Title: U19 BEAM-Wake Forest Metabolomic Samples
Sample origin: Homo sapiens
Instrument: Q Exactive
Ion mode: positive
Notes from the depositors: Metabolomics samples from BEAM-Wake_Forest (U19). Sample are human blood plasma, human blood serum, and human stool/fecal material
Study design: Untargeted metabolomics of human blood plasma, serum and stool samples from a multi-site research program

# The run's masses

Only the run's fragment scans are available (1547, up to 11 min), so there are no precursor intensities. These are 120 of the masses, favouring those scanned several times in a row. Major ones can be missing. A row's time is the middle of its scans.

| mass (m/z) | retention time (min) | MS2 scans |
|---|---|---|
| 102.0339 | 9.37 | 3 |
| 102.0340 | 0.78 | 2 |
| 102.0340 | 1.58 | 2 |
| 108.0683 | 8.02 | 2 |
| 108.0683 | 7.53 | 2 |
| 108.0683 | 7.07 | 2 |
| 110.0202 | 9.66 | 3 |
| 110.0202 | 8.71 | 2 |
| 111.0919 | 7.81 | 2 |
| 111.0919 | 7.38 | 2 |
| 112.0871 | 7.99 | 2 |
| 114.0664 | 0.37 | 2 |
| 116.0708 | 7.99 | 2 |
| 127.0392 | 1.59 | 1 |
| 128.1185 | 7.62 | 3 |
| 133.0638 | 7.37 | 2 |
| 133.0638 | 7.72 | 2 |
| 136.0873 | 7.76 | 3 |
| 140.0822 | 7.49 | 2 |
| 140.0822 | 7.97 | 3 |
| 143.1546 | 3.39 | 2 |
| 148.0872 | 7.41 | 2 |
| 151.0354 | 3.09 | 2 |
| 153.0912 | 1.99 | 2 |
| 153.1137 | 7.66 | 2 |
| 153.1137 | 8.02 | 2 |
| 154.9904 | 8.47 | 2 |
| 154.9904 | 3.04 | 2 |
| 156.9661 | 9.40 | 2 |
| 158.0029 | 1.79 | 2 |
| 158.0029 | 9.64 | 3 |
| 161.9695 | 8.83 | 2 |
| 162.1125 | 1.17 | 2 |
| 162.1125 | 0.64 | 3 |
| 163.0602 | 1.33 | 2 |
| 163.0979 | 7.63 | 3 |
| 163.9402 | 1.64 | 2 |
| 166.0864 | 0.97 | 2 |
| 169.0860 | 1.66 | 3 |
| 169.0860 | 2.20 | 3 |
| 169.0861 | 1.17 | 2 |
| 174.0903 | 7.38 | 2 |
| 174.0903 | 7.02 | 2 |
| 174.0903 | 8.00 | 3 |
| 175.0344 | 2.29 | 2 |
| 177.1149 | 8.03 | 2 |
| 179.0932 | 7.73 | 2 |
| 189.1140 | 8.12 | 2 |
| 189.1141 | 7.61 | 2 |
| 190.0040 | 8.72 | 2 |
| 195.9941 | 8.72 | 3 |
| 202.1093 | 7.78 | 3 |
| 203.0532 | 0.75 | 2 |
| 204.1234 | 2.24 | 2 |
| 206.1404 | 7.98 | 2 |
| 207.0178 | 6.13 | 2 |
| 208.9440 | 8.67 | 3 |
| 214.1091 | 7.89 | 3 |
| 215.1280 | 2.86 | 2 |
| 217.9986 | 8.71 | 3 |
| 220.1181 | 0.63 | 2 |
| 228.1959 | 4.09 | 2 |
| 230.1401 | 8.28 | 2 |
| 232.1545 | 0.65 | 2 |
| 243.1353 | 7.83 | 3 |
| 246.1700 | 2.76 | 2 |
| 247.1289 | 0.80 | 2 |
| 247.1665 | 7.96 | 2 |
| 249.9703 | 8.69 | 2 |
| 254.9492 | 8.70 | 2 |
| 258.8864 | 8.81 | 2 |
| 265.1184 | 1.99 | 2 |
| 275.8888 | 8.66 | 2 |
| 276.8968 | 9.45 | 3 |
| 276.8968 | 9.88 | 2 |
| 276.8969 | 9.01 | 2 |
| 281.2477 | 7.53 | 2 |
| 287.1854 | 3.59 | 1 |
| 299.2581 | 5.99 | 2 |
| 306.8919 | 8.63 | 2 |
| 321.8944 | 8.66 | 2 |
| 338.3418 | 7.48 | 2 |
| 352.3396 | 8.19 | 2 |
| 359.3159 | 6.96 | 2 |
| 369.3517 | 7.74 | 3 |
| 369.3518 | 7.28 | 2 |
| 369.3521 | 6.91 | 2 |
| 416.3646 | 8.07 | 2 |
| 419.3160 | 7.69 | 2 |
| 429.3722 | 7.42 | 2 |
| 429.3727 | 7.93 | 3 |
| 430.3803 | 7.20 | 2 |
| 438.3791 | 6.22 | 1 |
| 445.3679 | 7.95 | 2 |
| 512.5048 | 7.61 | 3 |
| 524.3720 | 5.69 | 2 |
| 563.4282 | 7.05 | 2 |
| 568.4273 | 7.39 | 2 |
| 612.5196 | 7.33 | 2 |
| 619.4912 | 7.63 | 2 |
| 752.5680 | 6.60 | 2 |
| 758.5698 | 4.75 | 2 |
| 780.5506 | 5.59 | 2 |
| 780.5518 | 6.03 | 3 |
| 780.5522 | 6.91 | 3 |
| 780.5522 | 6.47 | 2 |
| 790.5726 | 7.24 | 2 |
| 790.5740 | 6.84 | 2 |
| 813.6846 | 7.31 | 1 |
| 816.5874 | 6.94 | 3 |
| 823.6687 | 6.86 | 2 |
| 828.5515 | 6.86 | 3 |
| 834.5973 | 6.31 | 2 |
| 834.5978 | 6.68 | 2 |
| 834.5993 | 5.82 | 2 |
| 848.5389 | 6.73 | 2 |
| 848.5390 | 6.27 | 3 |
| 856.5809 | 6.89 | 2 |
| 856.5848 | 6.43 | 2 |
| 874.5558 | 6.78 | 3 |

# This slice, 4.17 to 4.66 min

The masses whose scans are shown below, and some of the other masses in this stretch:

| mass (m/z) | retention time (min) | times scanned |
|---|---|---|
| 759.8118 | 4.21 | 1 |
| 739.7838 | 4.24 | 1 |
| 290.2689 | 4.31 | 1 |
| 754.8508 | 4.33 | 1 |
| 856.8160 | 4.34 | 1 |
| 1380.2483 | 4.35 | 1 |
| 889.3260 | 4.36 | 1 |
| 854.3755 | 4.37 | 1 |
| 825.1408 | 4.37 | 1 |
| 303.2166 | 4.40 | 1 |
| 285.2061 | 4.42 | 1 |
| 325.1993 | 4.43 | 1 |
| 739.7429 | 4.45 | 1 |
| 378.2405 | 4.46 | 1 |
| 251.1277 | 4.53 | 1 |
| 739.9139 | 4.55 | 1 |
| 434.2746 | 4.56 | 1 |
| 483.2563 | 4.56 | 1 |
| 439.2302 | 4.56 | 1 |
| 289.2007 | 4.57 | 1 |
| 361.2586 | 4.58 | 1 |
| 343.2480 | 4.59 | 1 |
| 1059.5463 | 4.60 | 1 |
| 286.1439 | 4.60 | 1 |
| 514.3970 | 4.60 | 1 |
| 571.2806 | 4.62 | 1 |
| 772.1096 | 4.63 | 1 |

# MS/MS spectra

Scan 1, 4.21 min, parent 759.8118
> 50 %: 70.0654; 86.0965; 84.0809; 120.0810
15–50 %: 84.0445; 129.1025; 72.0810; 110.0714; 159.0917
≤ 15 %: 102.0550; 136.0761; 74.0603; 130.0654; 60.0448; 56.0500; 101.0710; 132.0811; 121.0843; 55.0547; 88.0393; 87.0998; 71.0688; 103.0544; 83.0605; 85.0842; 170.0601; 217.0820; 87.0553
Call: Low-mass fragments fit 159.0917 C10H11N2+, 136.0761 C8H10NO+, 132.0811 C9H10N+, 130.0654 C9H8N+, 129.1025 C6H13N2O+, 120.0810 C8H10N+, 110.0714 C5H8N3+, 102.0550 C4H8NO2+, 101.0710 C4H9N2O+, 86.0965 C5H12N+, 84.0809 C5H10N+, 84.0445 C4H6NO+, 74.0603 C3H8NO+, 72.0810 C4H10N+, 70.0654 C4H8N+, 60.0448 C2H6NO+, 56.0500 C3H6N+. Possible markers: 159.0917 (tryptophan immonium), 120.0810 (phenylalanine immonium), 110.0714 (histidine immonium).

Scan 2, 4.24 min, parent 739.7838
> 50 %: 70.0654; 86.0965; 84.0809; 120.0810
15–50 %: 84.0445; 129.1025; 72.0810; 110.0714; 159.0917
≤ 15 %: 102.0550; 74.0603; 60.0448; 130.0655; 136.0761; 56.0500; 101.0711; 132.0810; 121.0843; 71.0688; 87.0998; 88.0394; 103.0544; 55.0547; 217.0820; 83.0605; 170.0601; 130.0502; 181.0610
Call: Low-mass fragments fit 159.0917 C10H11N2+, 136.0761 C8H10NO+, 132.0810 C9H10N+, 130.0655 C9H8N+, 129.1025 C6H13N2O+, 120.0810 C8H10N+, 110.0714 C5H8N3+, 102.0550 C4H8NO2+, 101.0711 C4H9N2O+, 86.0965 C5H12N+, 84.0809 C5H10N+, 84.0445 C4H6NO+, 74.0603 C3H8NO+, 72.0810 C4H10N+, 70.0654 C4H8N+, 60.0448 C2H6NO+, 56.0500 C3H6N+. Possible markers: 159.0917 (tryptophan immonium), 120.0810 (phenylalanine immonium), 110.0714 (histidine immonium).

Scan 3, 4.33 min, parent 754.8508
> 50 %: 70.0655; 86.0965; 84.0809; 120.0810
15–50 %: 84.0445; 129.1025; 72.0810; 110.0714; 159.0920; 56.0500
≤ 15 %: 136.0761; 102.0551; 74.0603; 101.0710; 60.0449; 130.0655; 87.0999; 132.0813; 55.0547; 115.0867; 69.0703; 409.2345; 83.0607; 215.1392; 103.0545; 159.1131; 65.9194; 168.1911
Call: Low-mass fragments fit 159.0920 C10H11N2+, 136.0761 C8H10NO+, 132.0813 C9H10N+, 130.0655 C9H8N+, 129.1025 C6H13N2O+, 120.0810 C8H10N+, 110.0714 C5H8N3+, 102.0551 C4H8NO2+, 101.0710 C4H9N2O+, 86.0965 C5H12N+, 84.0809 C5H10N+, 84.0445 C4H6NO+, 74.0603 C3H8NO+, 72.0810 C4H10N+, 70.0655 C4H8N+, 60.0449 C2H6NO+, 56.0500 C3H6N+, 55.0547 C4H7+. Possible markers: 159.0920 (tryptophan immonium), 120.0810 (phenylalanine immonium), 110.0714 (histidine immonium).

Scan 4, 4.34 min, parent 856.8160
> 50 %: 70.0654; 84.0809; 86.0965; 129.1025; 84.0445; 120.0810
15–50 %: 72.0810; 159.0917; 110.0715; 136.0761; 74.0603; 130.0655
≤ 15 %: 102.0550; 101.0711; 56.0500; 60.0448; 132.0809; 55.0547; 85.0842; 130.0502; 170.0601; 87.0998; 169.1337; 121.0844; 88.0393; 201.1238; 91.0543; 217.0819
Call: Low-mass fragments fit 159.0917 C10H11N2+, 136.0761 C8H10NO+, 132.0809 C9H10N+, 130.0655 C9H8N+, 130.0502 C5H8NO3+, 129.1025 C6H13N2O+, 120.0810 C8H10N+, 110.0715 C5H8N3+, 102.0550 C4H8NO2+, 101.0711 C4H9N2O+, 86.0965 C5H12N+, 84.0809 C5H10N+, 84.0445 C4H6NO+, 74.0603 C3H8NO+, 72.0810 C4H10N+, 70.0654 C4H8N+, 60.0448 C2H6NO+, 56.0500 C3H6N+, 55.0547 C4H7+. Possible markers: 159.0917 (tryptophan immonium), 136.0761 (tyrosine immonium), 130.0655 (indole methylene).

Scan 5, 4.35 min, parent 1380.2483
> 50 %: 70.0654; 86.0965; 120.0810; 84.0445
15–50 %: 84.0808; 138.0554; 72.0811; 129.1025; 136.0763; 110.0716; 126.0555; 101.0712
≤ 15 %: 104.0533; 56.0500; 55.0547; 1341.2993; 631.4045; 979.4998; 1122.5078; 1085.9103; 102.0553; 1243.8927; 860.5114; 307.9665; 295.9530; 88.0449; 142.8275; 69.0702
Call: Low-mass fragments fit 138.0554 C7H8NO2+, 136.0763 C8H10NO+, 129.1025 C6H13N2O+, 126.0555 C6H8NO2+, 120.0810 C8H10N+, 110.0716 C5H8N3+, 102.0553 C4H8NO2+, 101.0712 C4H9N2O+, 86.0965 C5H12N+, 84.0808 C5H10N+, 84.0445 C4H6NO+, 72.0811 C4H10N+, 70.0654 C4H8N+, 69.0702 C5H9+, 56.0500 C3H6N+, 55.0547 C4H7+. Possible markers: 136.0763 (tyrosine immonium), 120.0810 (phenylalanine immonium), 110.0716 (histidine immonium).

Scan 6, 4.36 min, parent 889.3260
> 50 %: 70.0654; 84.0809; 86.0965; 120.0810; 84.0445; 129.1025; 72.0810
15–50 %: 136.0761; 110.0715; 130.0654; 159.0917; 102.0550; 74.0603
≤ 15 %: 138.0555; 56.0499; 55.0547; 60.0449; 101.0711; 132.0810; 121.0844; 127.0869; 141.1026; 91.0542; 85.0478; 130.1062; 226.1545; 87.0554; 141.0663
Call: Low-mass fragments fit 159.0917 C10H11N2+, 141.1026 C7H13N2O+, 138.0555 C7H8NO2+, 136.0761 C8H10NO+, 132.0810 C9H10N+, 130.0654 C9H8N+, 129.1025 C6H13N2O+, 127.0869 C6H11N2O+, 120.0810 C8H10N+, 110.0715 C5H8N3+, 102.0550 C4H8NO2+, 101.0711 C4H9N2O+, 91.0542 C7H7+, 86.0965 C5H12N+, 84.0809 C5H10N+, 84.0445 C4H6NO+, 74.0603 C3H8NO+, 72.0810 C4H10N+, 70.0654 C4H8N+, 60.0449 C2H6NO+, 56.0499 C3H6N+, 55.0547 C4H7+. Possible markers: 159.0917 (tryptophan immonium), 136.0761 (tyrosine immonium), 130.0654 (indole methylene).

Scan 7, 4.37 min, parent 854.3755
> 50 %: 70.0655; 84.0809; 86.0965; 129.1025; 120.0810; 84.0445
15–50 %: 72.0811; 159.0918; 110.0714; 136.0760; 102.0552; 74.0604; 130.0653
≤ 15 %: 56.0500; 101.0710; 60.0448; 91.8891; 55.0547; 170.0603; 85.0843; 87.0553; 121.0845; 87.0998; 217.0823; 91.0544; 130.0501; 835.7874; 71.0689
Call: Low-mass fragments fit 159.0918 C10H11N2+, 136.0760 C8H10NO+, 130.0653 C9H8N+, 129.1025 C6H13N2O+, 120.0810 C8H10N+, 110.0714 C5H8N3+, 102.0552 C4H8NO2+, 101.0710 C4H9N2O+, 87.0553 C3H7N2O+, 86.0965 C5H12N+, 84.0809 C5H10N+, 84.0445 C4H6NO+, 74.0604 C3H8NO+, 72.0811 C4H10N+, 70.0655 C4H8N+, 60.0448 C2H6NO+, 56.0500 C3H6N+, 55.0547 C4H7+. Possible markers: 159.0918 (tryptophan immonium), 136.0760 (tyrosine immonium), 130.0653 (indole methylene).

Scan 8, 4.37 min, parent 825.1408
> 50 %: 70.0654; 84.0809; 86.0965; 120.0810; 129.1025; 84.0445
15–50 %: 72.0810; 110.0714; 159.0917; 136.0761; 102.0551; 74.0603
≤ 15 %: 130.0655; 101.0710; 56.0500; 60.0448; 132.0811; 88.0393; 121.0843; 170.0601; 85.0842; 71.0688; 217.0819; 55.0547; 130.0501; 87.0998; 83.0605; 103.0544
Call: Low-mass fragments fit 159.0917 C10H11N2+, 136.0761 C8H10NO+, 132.0811 C9H10N+, 130.0655 C9H8N+, 129.1025 C6H13N2O+, 120.0810 C8H10N+, 110.0714 C5H8N3+, 102.0551 C4H8NO2+, 101.0710 C4H9N2O+, 86.0965 C5H12N+, 84.0809 C5H10N+, 84.0445 C4H6NO+, 74.0603 C3H8NO+, 72.0810 C4H10N+, 70.0654 C4H8N+, 60.0448 C2H6NO+, 56.0500 C3H6N+. Possible markers: 159.0917 (tryptophan immonium), 136.0761 (tyrosine immonium), 120.0810 (phenylalanine immonium).

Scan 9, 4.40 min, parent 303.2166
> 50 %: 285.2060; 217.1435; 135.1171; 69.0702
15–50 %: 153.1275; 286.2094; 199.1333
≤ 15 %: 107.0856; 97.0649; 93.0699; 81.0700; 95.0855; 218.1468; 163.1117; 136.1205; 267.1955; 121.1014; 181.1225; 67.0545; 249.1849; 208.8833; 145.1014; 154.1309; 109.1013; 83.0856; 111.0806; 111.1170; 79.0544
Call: C16H31O5+; most likely C16H30O5 as [M+H]+. No structure assigned.
Peak assignments: 285.2060 = C16H29O4+ (loss of H2O); 267.1955 = C16H27O3+ (loss of 2 H2O); 249.1849 = C16H25O2+ (loss of 3 H2O); 217.1435 = C11H21O4+ (loss of C5H10O); 199.1333 = C11H19O3+; 163.1117 = C11H15O+; 153.1275 = C10H17O+; 145.1014 = C11H13+; 135.1171 = C10H15+; 121.1014 = C9H13+; 109.1013 = C8H13+; 107.0856 = C8H11+; 97.0649 = C6H9O+; 95.0855 = C7H11+; 93.0699 = C7H9+; 81.0700 = C6H9+; 69.0702 = C5H9+; 67.0545 = C5H7+
Chance of each structure for C16H30O5 [M+H]+: 0.18 CC(C)(CO)COC(=O)CCCCCCCCCC(=O)O (in silico); 0.82 none of these

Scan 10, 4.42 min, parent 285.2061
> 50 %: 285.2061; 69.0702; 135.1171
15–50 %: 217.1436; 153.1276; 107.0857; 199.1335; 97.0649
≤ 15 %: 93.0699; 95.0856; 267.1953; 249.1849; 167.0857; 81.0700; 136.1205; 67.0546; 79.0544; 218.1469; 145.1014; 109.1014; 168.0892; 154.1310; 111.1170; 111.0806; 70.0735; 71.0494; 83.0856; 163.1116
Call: Comes out with scan 9, and the two masses fit one molecule, C16H30O5, as [M+H]+ there and [M+H-H2O]+ here. That would make the ion C16H29O4+.
Peak assignments: 285.2061 = C16H29O4+ precursor; 267.1953 = C16H27O3+ (loss of H2O); 249.1849 = C16H25O2+ (loss of 2 H2O); 217.1436 = C11H21O4+ (loss of C5H8); 199.1335 = C11H19O3+ (loss of C5H10O); 153.1276 = C10H17O+; 145.1014 = C11H13+; 135.1171 = C10H15+; 111.1170 = C8H15+; 111.0806 = C7H11O+; 109.1014 = C8H13+; 107.0857 = C8H11+; 97.0649 = C6H9O+; 95.0856 = C7H11+; 93.0699 = C7H9+; 81.0700 = C6H9+; 79.0544 = C6H7+; 69.0702 = C5H9+; 67.0546 = C5H7+

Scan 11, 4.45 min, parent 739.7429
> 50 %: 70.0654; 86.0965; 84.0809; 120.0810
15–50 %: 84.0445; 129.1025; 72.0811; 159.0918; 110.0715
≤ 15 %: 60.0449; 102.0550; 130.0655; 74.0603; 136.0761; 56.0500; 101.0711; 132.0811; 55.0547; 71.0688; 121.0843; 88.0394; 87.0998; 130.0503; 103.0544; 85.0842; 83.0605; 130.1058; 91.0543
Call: Low-mass fragments fit 159.0918 C10H11N2+, 136.0761 C8H10NO+, 132.0811 C9H10N+, 130.0655 C9H8N+, 129.1025 C6H13N2O+, 120.0810 C8H10N+, 110.0715 C5H8N3+, 102.0550 C4H8NO2+, 101.0711 C4H9N2O+, 86.0965 C5H12N+, 84.0809 C5H10N+, 84.0445 C4H6NO+, 74.0603 C3H8NO+, 72.0811 C4H10N+, 70.0654 C4H8N+, 60.0449 C2H6NO+, 56.0500 C3H6N+, 55.0547 C4H7+. Possible markers: 159.0918 (tryptophan immonium), 120.0810 (phenylalanine immonium), 110.0715 (histidine immonium). Candidate ion formulas, none certain: C50H95N2O+, score 0.26.

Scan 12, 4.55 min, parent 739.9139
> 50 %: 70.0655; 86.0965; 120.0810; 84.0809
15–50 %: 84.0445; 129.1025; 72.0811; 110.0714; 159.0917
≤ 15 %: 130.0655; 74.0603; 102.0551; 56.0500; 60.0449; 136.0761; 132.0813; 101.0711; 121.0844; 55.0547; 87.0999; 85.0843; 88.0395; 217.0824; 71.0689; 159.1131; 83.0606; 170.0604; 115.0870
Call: Low-mass fragments fit 159.0917 C10H11N2+, 136.0761 C8H10NO+, 132.0813 C9H10N+, 130.0655 C9H8N+, 129.1025 C6H13N2O+, 120.0810 C8H10N+, 110.0714 C5H8N3+, 102.0551 C4H8NO2+, 101.0711 C4H9N2O+, 86.0965 C5H12N+, 84.0809 C5H10N+, 84.0445 C4H6NO+, 74.0603 C3H8NO+, 72.0811 C4H10N+, 70.0655 C4H8N+, 60.0449 C2H6NO+, 56.0500 C3H6N+, 55.0547 C4H7+. Possible markers: 159.0917 (tryptophan immonium), 120.0810 (phenylalanine immonium), 110.0714 (histidine immonium).

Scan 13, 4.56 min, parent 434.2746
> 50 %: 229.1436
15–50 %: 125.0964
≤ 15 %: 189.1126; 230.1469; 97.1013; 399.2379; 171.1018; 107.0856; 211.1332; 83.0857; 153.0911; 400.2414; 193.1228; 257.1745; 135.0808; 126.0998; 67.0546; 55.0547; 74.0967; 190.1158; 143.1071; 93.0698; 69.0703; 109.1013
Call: C21H40NO8+; most likely C21H36O8 as [M+NH4]+. No structure assigned.
Peak assignments: 399.2379 = C21H35O7+ (loss of H2O + NH3); 229.1436 = C12H21O4+; 189.1126 = C9H17O4+; 171.1018 = C9H15O3+; 125.0964 = C8H13O+; 97.1013 = C7H13+
Chance of each structure for C21H36O8 [M+NH4]+: 0.49 9-[2-(8-carboxyoctanoyloxy)propoxy]-9-oxononanoic acid, CC(COC(=O)CCCCCCCC(=O)O)OC(=O)CCCCCCCC(=O)O; 0.05 O=C(O)CCCCCCCC(=O)OCCCOC(=O)CCCCCCCC(=O)O (in silico); 0.46 none of these

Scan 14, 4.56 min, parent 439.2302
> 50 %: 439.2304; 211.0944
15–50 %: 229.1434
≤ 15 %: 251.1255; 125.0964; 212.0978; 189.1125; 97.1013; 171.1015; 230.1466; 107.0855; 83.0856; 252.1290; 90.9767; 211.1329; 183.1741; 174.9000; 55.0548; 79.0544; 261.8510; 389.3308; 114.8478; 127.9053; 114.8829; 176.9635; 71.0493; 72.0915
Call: Comes out with scan 13, and together they fit one molecule, C21H36O8, as [M+NH4]+ there and [M+Na]+ here. So this ion is probably C21H36NaO8+.
Peak assignments: 439.2304 = C21H36NaO8+ precursor; 251.1255 = C12H20NaO4+; 229.1434 = C12H21O4+; 211.0944 = C9H16NaO4+; 189.1125 = C9H17O4+; 171.1015 = C9H15O3+; 125.0964 = C8H13O+; 107.0855 = C8H11+; 97.1013 = C7H13+; 83.0856 = C6H11+
Chance of each structure for C21H36O8 [M+Na]+: 0.50 9-[2-(8-carboxyoctanoyloxy)propoxy]-9-oxononanoic acid, CC(COC(=O)CCCCCCCC(=O)O)OC(=O)CCCCCCCC(=O)O; 0.03 O=C(O)CCCCCCCC(=O)OCCCOC(=O)CCCCCCCC(=O)O (in silico); 0.47 none of these

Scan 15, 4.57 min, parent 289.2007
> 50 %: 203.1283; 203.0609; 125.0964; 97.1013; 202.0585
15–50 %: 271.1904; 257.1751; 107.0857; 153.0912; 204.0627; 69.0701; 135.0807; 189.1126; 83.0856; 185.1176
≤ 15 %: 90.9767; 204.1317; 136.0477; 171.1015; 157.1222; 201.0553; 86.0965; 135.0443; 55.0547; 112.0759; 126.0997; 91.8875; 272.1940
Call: C15H29O5+; most likely C15H28O5 as [M+H]+. No structure assigned.
Peak assignments: 271.1904 = C15H27O4+ (loss of H2O); 257.1751 = C14H25O4+ (loss of CH4O); 203.1283 = C10H19O4+ (loss of C5H10O); 189.1126 = C9H17O4+; 185.1176 = C10H17O3+; 171.1015 = C9H15O3+; 157.1222 = C9H17O2+; 153.0912 = C9H13O2+; 135.0807 = C9H11O+; 135.0443 = C8H7O2+; 125.0964 = C8H13O+; 107.0857 = C8H11+; 97.1013 = C7H13+; 83.0856 = C6H11+; 69.0701 = C5H9+; 55.0547 = C4H7+
Chance of each structure for C15H28O5 [M+H]+: 0.11 COC(=O)CCCCCCCC(=O)OCC(C)(C)CO (in silico); 0.89 none of these

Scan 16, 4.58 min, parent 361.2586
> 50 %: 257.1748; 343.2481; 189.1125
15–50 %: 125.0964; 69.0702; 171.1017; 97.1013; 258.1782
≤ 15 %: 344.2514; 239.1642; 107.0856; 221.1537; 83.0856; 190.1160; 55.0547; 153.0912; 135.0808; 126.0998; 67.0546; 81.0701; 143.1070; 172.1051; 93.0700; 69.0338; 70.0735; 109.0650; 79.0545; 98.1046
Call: C19H37O6+; most likely C19H36O6 as [M+H]+. No structure assigned. Class: Fatty Acyls.
Peak assignments: 343.2481 = C19H35O5+ (loss of H2O); 257.1748 = C14H25O4+; 189.1125 = C9H17O4+; 171.1017 = C9H15O3+; 153.0912 = C9H13O2+; 135.0808 = C9H11O+; 125.0964 = C8H13O+; 107.0856 = C8H11+; 97.1013 = C7H13+; 83.0856 = C6H11+; 69.0702 = C5H9+; 55.0547 = C4H7+
Chance of each structure for C19H36O6 [M+H]+: 0.08 CC(C)(CO)COC(=O)CCCCCCCC(=O)OCC(C)(C)CO (in silico); 0.07 bis(5-hydroxypentyl) nonanedioate, O=C(CCCCCCCC(=O)OCCCCCO)OCCCCCO; 0.85 none of these

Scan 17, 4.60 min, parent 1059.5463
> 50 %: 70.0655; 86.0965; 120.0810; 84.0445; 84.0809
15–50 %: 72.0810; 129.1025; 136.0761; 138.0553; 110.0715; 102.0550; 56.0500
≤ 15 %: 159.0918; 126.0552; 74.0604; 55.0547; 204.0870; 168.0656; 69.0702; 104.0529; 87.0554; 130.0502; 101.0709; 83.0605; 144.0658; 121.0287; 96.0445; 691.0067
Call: Low-mass fragments fit 168.0656 C8H10NO3+, 159.0918 C10H11N2+, 144.0658 C6H10NO3+, 138.0553 C7H8NO2+, 136.0761 C8H10NO+, 130.0502 C5H8NO3+, 129.1025 C6H13N2O+, 126.0552 C6H8NO2+, 120.0810 C8H10N+, 110.0715 C5H8N3+, 102.0550 C4H8NO2+, 101.0709 C4H9N2O+, 96.0445 C5H6NO+, 87.0554 C3H7N2O+, 86.0965 C5H12N+, 84.0809 C5H10N+, 84.0445 C4H6NO+, 83.0605 C4H7N2+, 74.0604 C3H8NO+, 72.0810 C4H10N+, 70.0655 C4H8N+, 69.0702 C5H9+, 56.0500 C3H6N+, 55.0547 C4H7+. Possible markers: 136.0761 (tyrosine immonium), 120.0810 (phenylalanine immonium), 110.0715 (histidine immonium).

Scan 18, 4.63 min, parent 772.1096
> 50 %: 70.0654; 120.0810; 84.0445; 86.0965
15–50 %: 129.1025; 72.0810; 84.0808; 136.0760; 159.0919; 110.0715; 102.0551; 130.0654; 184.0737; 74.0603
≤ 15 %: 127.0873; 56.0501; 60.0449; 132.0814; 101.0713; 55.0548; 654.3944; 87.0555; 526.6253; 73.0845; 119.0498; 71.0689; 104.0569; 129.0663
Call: Low-mass fragments fit 159.0919 C10H11N2+, 136.0760 C8H10NO+, 132.0814 C9H10N+, 130.0654 C9H8N+, 129.1025 C6H13N2O+, 120.0810 C8H10N+, 110.0715 C5H8N3+, 102.0551 C4H8NO2+, 101.0713 C4H9N2O+, 86.0965 C5H12N+, 84.0808 C5H10N+, 84.0445 C4H6NO+, 74.0603 C3H8NO+, 72.0810 C4H10N+, 70.0654 C4H8N+, 60.0449 C2H6NO+. Possible markers: 159.0919 (tryptophan immonium), 136.0760 (tyrosine immonium), 130.0654 (indole methylene).

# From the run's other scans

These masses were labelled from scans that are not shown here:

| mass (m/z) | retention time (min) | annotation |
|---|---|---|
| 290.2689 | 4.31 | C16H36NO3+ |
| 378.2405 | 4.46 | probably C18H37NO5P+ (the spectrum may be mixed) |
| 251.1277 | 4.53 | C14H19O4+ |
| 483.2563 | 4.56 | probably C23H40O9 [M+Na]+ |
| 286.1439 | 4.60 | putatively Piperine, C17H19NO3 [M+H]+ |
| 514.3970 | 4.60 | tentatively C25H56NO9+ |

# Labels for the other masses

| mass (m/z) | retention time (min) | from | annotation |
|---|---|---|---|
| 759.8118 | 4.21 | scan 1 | unassigned |
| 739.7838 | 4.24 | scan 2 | unassigned |
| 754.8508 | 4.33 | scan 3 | unassigned |
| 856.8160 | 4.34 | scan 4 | unassigned |
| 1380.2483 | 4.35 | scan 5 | unassigned |
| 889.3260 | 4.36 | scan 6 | unassigned |
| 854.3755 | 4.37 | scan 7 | unassigned |
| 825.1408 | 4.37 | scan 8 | unassigned |
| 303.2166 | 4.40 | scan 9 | probably C16H30O5 [M+H]+ |
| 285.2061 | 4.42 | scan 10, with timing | probably [M+H-H2O]+ of the molecule that gives 303.2166 (C16H30O5) |
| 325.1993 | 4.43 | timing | probably [M+Na]+ of the molecule that gives 303.2166 (C16H30O5) |
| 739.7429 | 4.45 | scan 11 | unassigned |
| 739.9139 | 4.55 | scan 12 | unassigned |
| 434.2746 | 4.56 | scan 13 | probably C21H36O8 [M+NH4]+ |
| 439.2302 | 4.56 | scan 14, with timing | probably [M+Na]+ of the molecule that gives 434.2746 (C21H36O8) |
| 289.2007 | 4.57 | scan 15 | probably C15H28O5 [M+H]+ |
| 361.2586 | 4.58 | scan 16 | probably C19H36O6 [M+H]+ |
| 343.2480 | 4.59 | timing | probably [M+H-H2O]+ of the molecule that gives 361.2586 (C19H36O6) |
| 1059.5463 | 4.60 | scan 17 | unassigned |
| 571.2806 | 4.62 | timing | probably [2M+H]+ of the molecule that gives 286.1439 (putatively Piperine) |
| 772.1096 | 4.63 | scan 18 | unassigned |

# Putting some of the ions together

- At 4.40 min, 3 masses probably come from one molecule, C16H30O5: 303.2166 [M+H]+, 325.1993 [M+Na]+ and 285.2061 [M+H-H2O]+.
- At 4.56 min, 2 masses probably come from one molecule, C21H36O8: 434.2746 [M+NH4]+ and 439.2302 [M+Na]+.
- At 4.58 min, 2 masses probably come from one molecule, C19H36O6: 361.2586 [M+H]+ and 343.2480 [M+H-H2O]+.
- At 4.60 min, 2 masses probably come from one molecule, putatively Piperine (C17H19NO3): 286.1439 [M+H]+ and 571.2806 [2M+H]+.